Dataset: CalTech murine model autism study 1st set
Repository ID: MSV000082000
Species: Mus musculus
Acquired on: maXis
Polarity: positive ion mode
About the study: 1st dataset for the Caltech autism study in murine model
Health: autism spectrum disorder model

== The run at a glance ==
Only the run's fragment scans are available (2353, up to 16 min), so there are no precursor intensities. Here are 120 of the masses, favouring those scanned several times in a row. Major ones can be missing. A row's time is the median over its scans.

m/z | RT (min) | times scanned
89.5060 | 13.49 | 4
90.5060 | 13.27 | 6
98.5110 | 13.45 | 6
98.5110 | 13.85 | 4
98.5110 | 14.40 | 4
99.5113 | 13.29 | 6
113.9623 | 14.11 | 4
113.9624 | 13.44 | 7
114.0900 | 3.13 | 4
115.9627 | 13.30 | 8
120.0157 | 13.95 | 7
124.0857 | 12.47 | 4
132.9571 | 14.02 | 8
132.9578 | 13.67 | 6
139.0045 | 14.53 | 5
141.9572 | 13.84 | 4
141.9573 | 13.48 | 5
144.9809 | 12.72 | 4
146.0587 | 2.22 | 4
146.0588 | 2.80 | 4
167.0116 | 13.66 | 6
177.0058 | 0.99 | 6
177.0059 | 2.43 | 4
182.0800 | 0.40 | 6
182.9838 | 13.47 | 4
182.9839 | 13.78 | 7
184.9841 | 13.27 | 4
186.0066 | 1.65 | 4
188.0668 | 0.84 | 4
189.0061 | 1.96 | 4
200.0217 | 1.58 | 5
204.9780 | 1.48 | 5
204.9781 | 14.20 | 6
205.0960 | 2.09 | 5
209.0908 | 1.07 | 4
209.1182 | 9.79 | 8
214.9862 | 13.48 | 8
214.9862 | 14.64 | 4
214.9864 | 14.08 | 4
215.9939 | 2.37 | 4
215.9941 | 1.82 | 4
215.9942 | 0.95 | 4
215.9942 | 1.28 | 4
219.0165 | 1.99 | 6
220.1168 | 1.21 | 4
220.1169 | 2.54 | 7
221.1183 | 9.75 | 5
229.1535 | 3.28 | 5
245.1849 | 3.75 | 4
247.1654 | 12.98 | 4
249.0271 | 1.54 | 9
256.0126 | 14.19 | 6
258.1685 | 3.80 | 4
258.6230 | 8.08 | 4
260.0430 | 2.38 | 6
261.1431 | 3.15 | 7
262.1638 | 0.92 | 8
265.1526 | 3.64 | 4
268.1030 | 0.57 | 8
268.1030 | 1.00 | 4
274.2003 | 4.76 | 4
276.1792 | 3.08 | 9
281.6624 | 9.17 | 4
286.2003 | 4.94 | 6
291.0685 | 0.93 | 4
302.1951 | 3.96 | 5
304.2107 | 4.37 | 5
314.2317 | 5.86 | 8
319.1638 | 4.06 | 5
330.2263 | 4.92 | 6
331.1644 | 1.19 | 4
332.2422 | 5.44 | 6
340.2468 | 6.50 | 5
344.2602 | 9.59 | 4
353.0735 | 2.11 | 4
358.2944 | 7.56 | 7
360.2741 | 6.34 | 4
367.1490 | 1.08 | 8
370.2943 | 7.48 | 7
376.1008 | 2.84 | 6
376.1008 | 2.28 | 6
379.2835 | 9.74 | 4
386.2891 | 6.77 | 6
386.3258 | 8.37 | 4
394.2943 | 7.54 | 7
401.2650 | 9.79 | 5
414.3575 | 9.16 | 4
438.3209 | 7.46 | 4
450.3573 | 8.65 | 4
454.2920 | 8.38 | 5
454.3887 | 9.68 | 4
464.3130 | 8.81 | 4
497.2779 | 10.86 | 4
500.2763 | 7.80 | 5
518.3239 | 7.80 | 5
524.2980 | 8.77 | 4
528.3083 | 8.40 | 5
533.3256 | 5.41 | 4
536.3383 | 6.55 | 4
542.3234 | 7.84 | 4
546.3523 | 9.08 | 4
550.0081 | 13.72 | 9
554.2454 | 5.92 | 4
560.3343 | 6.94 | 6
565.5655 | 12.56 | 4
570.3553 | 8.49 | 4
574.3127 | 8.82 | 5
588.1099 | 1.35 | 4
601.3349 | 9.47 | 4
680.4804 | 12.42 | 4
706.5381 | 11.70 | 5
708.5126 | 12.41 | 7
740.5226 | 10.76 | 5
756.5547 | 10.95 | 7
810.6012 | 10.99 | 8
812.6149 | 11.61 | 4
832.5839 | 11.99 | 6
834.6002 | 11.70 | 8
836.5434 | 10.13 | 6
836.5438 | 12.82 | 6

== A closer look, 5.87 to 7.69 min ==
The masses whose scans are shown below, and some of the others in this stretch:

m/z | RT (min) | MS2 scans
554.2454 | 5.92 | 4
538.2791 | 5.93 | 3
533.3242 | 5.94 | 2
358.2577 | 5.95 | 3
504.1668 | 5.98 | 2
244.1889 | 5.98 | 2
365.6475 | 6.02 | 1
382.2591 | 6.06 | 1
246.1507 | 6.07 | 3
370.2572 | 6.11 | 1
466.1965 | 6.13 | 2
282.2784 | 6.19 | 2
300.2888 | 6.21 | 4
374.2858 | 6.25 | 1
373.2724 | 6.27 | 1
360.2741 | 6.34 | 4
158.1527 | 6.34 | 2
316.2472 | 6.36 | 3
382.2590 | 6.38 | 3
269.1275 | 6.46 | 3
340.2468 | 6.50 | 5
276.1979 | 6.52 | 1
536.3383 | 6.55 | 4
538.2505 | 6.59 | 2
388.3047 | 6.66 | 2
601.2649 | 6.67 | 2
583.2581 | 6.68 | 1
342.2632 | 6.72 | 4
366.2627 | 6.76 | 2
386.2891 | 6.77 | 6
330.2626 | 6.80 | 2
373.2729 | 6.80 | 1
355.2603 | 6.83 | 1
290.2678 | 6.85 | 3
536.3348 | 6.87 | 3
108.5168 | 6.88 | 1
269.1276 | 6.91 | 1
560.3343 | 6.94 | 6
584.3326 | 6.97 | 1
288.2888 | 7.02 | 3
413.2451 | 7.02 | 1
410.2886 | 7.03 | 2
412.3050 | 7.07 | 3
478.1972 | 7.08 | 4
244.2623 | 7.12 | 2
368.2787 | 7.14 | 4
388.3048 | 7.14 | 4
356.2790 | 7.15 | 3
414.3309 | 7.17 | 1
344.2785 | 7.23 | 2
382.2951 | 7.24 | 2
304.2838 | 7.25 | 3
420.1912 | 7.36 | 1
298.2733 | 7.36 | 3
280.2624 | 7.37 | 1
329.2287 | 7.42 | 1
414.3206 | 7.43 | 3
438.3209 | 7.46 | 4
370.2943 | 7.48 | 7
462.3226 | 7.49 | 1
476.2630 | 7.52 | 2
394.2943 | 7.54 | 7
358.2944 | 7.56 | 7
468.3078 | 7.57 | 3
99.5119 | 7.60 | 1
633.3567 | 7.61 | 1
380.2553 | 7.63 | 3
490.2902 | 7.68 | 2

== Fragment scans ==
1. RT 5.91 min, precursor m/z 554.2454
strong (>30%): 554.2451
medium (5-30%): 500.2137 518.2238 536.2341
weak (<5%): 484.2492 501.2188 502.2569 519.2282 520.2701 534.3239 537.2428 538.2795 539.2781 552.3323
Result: Neutral losses: H2O to 536.2341, 2 H2O to 518.2238, 3 H2O to 500.2137. Tentative formulas, best first: C27H37N3NaO8+ 0.46; C27H35F3N3O6+ 0.11. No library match.

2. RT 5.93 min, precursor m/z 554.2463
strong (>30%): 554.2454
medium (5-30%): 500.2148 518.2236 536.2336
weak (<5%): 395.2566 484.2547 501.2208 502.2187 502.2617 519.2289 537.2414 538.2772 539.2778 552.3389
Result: Neutral losses: H2O to 536.2336, 2 H2O to 518.2236, 3 H2O to 500.2148. Formula: undetermined. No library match.

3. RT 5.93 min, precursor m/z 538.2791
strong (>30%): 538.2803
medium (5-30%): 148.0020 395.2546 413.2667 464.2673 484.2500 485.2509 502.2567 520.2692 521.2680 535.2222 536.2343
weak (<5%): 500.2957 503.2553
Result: Neutral losses: 2 H2O to 502.2567. Peaks explained: 520.2692 C26H43NNaO6S+, 413.2667 C21H42NaO4S+. [M+Na]+ of C26H45NO7S; a weak lead is Taurocholic acid, CC(CCC(=O)NCCS(=O)(=O)O)C1CCC2C3C(O)CC4CC(O)CCC4(C)C3CC(O)C12C or something close to it. Likely class: Steroids and steroid derivatives.

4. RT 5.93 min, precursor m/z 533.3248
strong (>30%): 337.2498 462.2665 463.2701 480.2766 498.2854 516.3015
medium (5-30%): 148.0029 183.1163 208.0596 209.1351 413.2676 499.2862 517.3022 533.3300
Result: Elutes with scan 3, and the two masses fit one molecule, C26H45NO7S, as [M+Na]+ there and [M+NH4]+ here. That would make the ion C26H49N2O7S+.

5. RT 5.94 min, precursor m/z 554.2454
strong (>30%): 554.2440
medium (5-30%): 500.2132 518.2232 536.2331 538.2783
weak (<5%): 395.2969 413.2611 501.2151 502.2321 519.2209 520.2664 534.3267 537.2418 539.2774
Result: Neutral losses: H2O to 536.2331, 2 H2O to 518.2232, 3 H2O to 500.2132. Tentative formulas, best first: C27H35F3N3O6+ 0.11. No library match.

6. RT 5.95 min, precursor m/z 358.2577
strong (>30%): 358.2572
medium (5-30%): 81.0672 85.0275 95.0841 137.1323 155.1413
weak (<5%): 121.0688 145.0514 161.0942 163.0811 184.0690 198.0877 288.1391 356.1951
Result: Assigned ions: 155.1413 C10H19O+, 137.1323 C10H17+. Best ion formula, uncertain: C19H36NO5+.

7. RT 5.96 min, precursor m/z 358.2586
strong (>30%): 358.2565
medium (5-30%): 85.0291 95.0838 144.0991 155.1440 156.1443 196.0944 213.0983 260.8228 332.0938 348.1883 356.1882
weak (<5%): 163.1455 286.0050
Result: Best ion formula, uncertain: C19H36NO5+. This scan alone may not settle the call.

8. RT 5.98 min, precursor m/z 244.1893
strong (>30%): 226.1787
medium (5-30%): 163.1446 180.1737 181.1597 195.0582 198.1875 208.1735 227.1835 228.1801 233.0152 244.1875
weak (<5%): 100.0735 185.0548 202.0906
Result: Neutral losses: H2O to 226.1787, CH2O2 + H2O to 180.1737. Likely formula C13H25NO3 ([M+H]+, ion C13H26NO3+).

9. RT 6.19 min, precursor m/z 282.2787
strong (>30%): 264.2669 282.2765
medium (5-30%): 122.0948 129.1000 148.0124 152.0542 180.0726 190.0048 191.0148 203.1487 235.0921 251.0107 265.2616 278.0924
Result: Assigned ions: 264.2669 C18H34N+, 122.0948 C8H12N+. Ion formula C18H36NO+; adduct and structure open.

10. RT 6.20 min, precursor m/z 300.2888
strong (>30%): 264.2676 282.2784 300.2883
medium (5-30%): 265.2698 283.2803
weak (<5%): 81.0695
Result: Peaks explained: 282.2784 C18H36NO+, 264.2676 C18H34N+. Likely formula C18H37NO2 ([M+H]+, ion C18H38NO2+).

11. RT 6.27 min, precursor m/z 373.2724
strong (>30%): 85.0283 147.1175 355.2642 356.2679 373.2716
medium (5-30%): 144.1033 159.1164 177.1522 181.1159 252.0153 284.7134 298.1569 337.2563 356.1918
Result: Best ion formula, uncertain: C24H37O3+. Some main peaks are unassigned, so the spectrum may be mixed.

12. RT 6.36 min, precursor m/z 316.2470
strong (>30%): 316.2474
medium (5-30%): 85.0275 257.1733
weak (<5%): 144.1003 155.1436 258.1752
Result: [M+H]+ of CAR 10:0, C17H33NO4 (rule-based lipid annotation).

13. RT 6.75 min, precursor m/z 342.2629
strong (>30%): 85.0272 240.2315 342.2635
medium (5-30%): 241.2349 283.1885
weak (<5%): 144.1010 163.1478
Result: acylcarnitine; CAR 12:1; C19H35NO4; [M+H]+.

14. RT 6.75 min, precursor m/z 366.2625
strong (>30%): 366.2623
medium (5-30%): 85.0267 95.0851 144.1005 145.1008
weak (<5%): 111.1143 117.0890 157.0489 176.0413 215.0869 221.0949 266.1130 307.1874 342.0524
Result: Fragments are those of a acylcarnitine. Mass fits CAR 14:3, C21H35NO4, as [M+H]+.

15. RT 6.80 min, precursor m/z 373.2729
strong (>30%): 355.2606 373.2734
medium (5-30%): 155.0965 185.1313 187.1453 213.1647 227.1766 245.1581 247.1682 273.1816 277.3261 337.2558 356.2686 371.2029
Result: Ion formula C24H37O3+; adduct and structure open. Likely class: Steroids and steroid derivatives.

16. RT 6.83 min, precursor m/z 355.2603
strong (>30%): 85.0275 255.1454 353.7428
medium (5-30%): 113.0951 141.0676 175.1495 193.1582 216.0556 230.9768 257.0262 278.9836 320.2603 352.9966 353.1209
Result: Best ion formula, uncertain: C24H35O2+. This scan alone may not settle the call.

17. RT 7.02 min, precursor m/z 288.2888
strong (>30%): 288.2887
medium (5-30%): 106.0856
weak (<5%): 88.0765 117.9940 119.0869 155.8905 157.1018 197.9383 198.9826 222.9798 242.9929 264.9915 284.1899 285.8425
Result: Ion formula C17H38NO2+; adduct and structure open.

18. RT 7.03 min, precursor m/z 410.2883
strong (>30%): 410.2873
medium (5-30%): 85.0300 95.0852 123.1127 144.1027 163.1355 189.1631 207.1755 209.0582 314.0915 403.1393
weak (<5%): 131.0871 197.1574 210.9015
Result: Best ion formula, uncertain: C23H40NO5+.

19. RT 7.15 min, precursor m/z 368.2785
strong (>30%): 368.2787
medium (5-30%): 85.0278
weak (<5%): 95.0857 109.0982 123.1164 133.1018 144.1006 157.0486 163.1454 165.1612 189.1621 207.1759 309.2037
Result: Fragments are those of a acylcarnitine. Mass fits CAR 14:2, C21H37NO4, as [M+H]+.

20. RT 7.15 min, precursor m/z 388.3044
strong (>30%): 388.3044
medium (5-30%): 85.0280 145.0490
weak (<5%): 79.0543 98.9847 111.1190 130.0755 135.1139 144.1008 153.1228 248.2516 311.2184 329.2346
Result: CAR 14:0;O, C21H41NO5, [M+H]+; acylcarnitine by its class-specific fragments.

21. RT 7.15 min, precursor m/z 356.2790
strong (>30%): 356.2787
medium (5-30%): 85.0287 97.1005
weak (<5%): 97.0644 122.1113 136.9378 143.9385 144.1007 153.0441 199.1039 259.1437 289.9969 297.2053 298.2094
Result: acylcarnitine; CAR 13:1; C20H37NO4; [M+H]+.

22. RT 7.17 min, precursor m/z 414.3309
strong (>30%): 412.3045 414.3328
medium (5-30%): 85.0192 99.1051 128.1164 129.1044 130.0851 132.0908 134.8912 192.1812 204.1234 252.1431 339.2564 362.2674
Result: Formula: undetermined. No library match.

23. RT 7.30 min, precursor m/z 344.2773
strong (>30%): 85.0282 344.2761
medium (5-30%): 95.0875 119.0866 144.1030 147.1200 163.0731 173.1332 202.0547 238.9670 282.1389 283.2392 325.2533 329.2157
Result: Best ion formula, uncertain: C19H38NO4+. This scan alone may not settle the call.

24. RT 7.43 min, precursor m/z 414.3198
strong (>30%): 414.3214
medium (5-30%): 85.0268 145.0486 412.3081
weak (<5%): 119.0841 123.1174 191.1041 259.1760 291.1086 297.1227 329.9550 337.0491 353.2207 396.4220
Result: Level 3: CAR 16:1;O | C23H43NO5 | [M+H]+. Only the carbons, unsaturation and extra oxygens of the chain are known.

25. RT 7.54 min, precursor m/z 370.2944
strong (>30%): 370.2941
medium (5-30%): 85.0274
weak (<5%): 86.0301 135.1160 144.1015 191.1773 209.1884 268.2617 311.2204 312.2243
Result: [M+H]+ of CAR 14:1, C21H39NO4 (rule-based lipid annotation).

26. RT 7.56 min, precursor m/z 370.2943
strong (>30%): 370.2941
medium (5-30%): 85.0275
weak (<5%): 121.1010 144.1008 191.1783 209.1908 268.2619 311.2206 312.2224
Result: Assigned product ions: 311.2206 C18H31O4+, 85.0275 C4H5O2+. Lipid: CAR 14:1 (C21H39NO4, [M+H]+). Double-bond position and branching are not determined.

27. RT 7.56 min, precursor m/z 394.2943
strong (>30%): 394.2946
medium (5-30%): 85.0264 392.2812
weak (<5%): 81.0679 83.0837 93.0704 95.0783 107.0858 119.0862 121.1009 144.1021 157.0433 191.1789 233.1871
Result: Assigned product ions: 191.1789 C14H23+, 121.1009 C9H13+. [M+H]+ of CAR 16:3, C23H39NO4 (rule-based lipid annotation). The chain is known only by its carbons and double bonds.

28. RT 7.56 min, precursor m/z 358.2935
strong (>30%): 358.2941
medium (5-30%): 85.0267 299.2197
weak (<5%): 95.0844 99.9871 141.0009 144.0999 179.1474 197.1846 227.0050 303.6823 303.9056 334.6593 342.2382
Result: Lipid: CAR 13:0 (C20H39NO4, [M+H]+). Branching and the place of the chain on the backbone are not determined.

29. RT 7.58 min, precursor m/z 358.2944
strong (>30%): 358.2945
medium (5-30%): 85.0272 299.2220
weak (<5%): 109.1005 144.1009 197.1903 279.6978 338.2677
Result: Peaks explained: 144.1009 C7H14NO2+, 109.1005 C8H13+, 85.0272 C4H5O2+. Level 3: CAR 13:0 | C20H39NO4 | [M+H]+.

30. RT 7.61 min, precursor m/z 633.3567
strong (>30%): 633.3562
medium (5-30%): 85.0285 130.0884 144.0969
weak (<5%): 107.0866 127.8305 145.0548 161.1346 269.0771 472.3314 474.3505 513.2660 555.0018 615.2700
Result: Low-mass fragments fit 85.0285 C4H5O2+. Formula: undetermined. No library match.

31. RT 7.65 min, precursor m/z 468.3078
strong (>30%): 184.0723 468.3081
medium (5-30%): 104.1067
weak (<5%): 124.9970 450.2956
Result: lysophosphatidylcholine; LPC 14:0; C22H46NO7P; [M+H]+.

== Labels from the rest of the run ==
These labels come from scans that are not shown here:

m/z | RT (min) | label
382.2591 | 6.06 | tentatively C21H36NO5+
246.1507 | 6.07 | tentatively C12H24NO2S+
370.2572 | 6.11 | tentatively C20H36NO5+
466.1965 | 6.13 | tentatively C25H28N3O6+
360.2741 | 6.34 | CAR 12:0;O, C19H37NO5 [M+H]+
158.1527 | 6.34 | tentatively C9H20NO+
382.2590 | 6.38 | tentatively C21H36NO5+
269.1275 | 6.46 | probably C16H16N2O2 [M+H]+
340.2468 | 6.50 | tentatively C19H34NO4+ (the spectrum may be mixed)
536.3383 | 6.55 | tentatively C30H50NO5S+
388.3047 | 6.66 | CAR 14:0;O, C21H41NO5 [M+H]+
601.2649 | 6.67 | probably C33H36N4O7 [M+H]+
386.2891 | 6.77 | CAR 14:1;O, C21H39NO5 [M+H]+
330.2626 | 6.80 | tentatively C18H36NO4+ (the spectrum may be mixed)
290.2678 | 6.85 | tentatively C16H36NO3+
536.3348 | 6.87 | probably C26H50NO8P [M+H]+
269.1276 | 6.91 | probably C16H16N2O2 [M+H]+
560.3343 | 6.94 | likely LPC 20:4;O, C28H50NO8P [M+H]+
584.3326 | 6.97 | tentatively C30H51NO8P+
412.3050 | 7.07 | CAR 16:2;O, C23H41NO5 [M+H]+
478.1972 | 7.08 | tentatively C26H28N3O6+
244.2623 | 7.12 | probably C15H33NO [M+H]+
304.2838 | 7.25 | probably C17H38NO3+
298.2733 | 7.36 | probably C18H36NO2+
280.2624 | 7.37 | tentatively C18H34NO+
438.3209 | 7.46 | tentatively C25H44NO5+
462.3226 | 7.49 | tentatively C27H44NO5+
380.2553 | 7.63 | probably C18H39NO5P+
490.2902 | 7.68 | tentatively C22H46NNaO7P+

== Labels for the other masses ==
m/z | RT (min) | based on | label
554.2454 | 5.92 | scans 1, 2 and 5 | no label
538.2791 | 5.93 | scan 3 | tentatively Taurocholic acid or an isomer, C26H45NO7S [M+Na]+
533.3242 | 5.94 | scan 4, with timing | probably [M+NH4]+ of the molecule that gives 538.2791 (tentatively Taurocholic acid or an isomer)
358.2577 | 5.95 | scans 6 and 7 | tentatively C19H36NO5+
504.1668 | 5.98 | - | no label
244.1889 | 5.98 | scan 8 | probably C13H25NO3 [M+H]+
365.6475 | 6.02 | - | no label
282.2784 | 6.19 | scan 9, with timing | probably [M+H-H2O]+ of the molecule that gives 300.2888 (C18H37NO2)
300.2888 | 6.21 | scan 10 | probably C18H37NO2 [M+H]+
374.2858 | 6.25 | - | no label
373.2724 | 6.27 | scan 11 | tentatively C24H37O3+ (the spectrum may be mixed)
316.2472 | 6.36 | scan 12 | CAR 10:0, C17H33NO4 [M+H]+
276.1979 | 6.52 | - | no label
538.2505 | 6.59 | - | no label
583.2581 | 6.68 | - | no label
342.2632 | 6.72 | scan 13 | CAR 12:1, C19H35NO4 [M+H]+
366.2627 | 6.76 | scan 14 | CAR 14:3, C21H35NO4 [M+H]+
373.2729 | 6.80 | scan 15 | C24H37O3+
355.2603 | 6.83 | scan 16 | tentatively C24H35O2+
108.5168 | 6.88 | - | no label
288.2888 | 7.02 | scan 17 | C17H38NO2+
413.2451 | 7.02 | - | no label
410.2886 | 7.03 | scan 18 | tentatively C23H40NO5+
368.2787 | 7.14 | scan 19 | CAR 14:2, C21H37NO4 [M+H]+
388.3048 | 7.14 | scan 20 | CAR 14:0;O, C21H41NO5 [M+H]+
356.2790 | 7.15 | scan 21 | CAR 13:1, C20H37NO4 [M+H]+
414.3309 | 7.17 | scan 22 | no label
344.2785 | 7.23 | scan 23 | tentatively C19H38NO4+
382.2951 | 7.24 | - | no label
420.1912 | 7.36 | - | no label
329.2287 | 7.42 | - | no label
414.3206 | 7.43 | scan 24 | CAR 16:1;O, C23H43NO5 [M+H]+
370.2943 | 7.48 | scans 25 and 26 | CAR 14:1, C21H39NO4 [M+H]+
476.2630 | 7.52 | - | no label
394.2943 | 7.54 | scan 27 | CAR 16:3, C23H39NO4 [M+H]+
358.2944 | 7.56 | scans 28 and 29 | CAR 13:0, C20H39NO4 [M+H]+
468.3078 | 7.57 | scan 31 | LPC 14:0, C22H46NO7P [M+H]+
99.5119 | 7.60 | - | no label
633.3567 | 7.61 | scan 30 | no label

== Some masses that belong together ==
- At 5.93 min, 2 masses probably come from one molecule, tentatively Taurocholic acid or an isomer (C26H45NO7S): 538.2791 [M+Na]+ and 533.3242 [M+NH4]+.
- At 6.21 min, 2 masses probably come from one molecule, C18H37NO2: 300.2888 [M+H]+ and 282.2784 [M+H-H2O]+.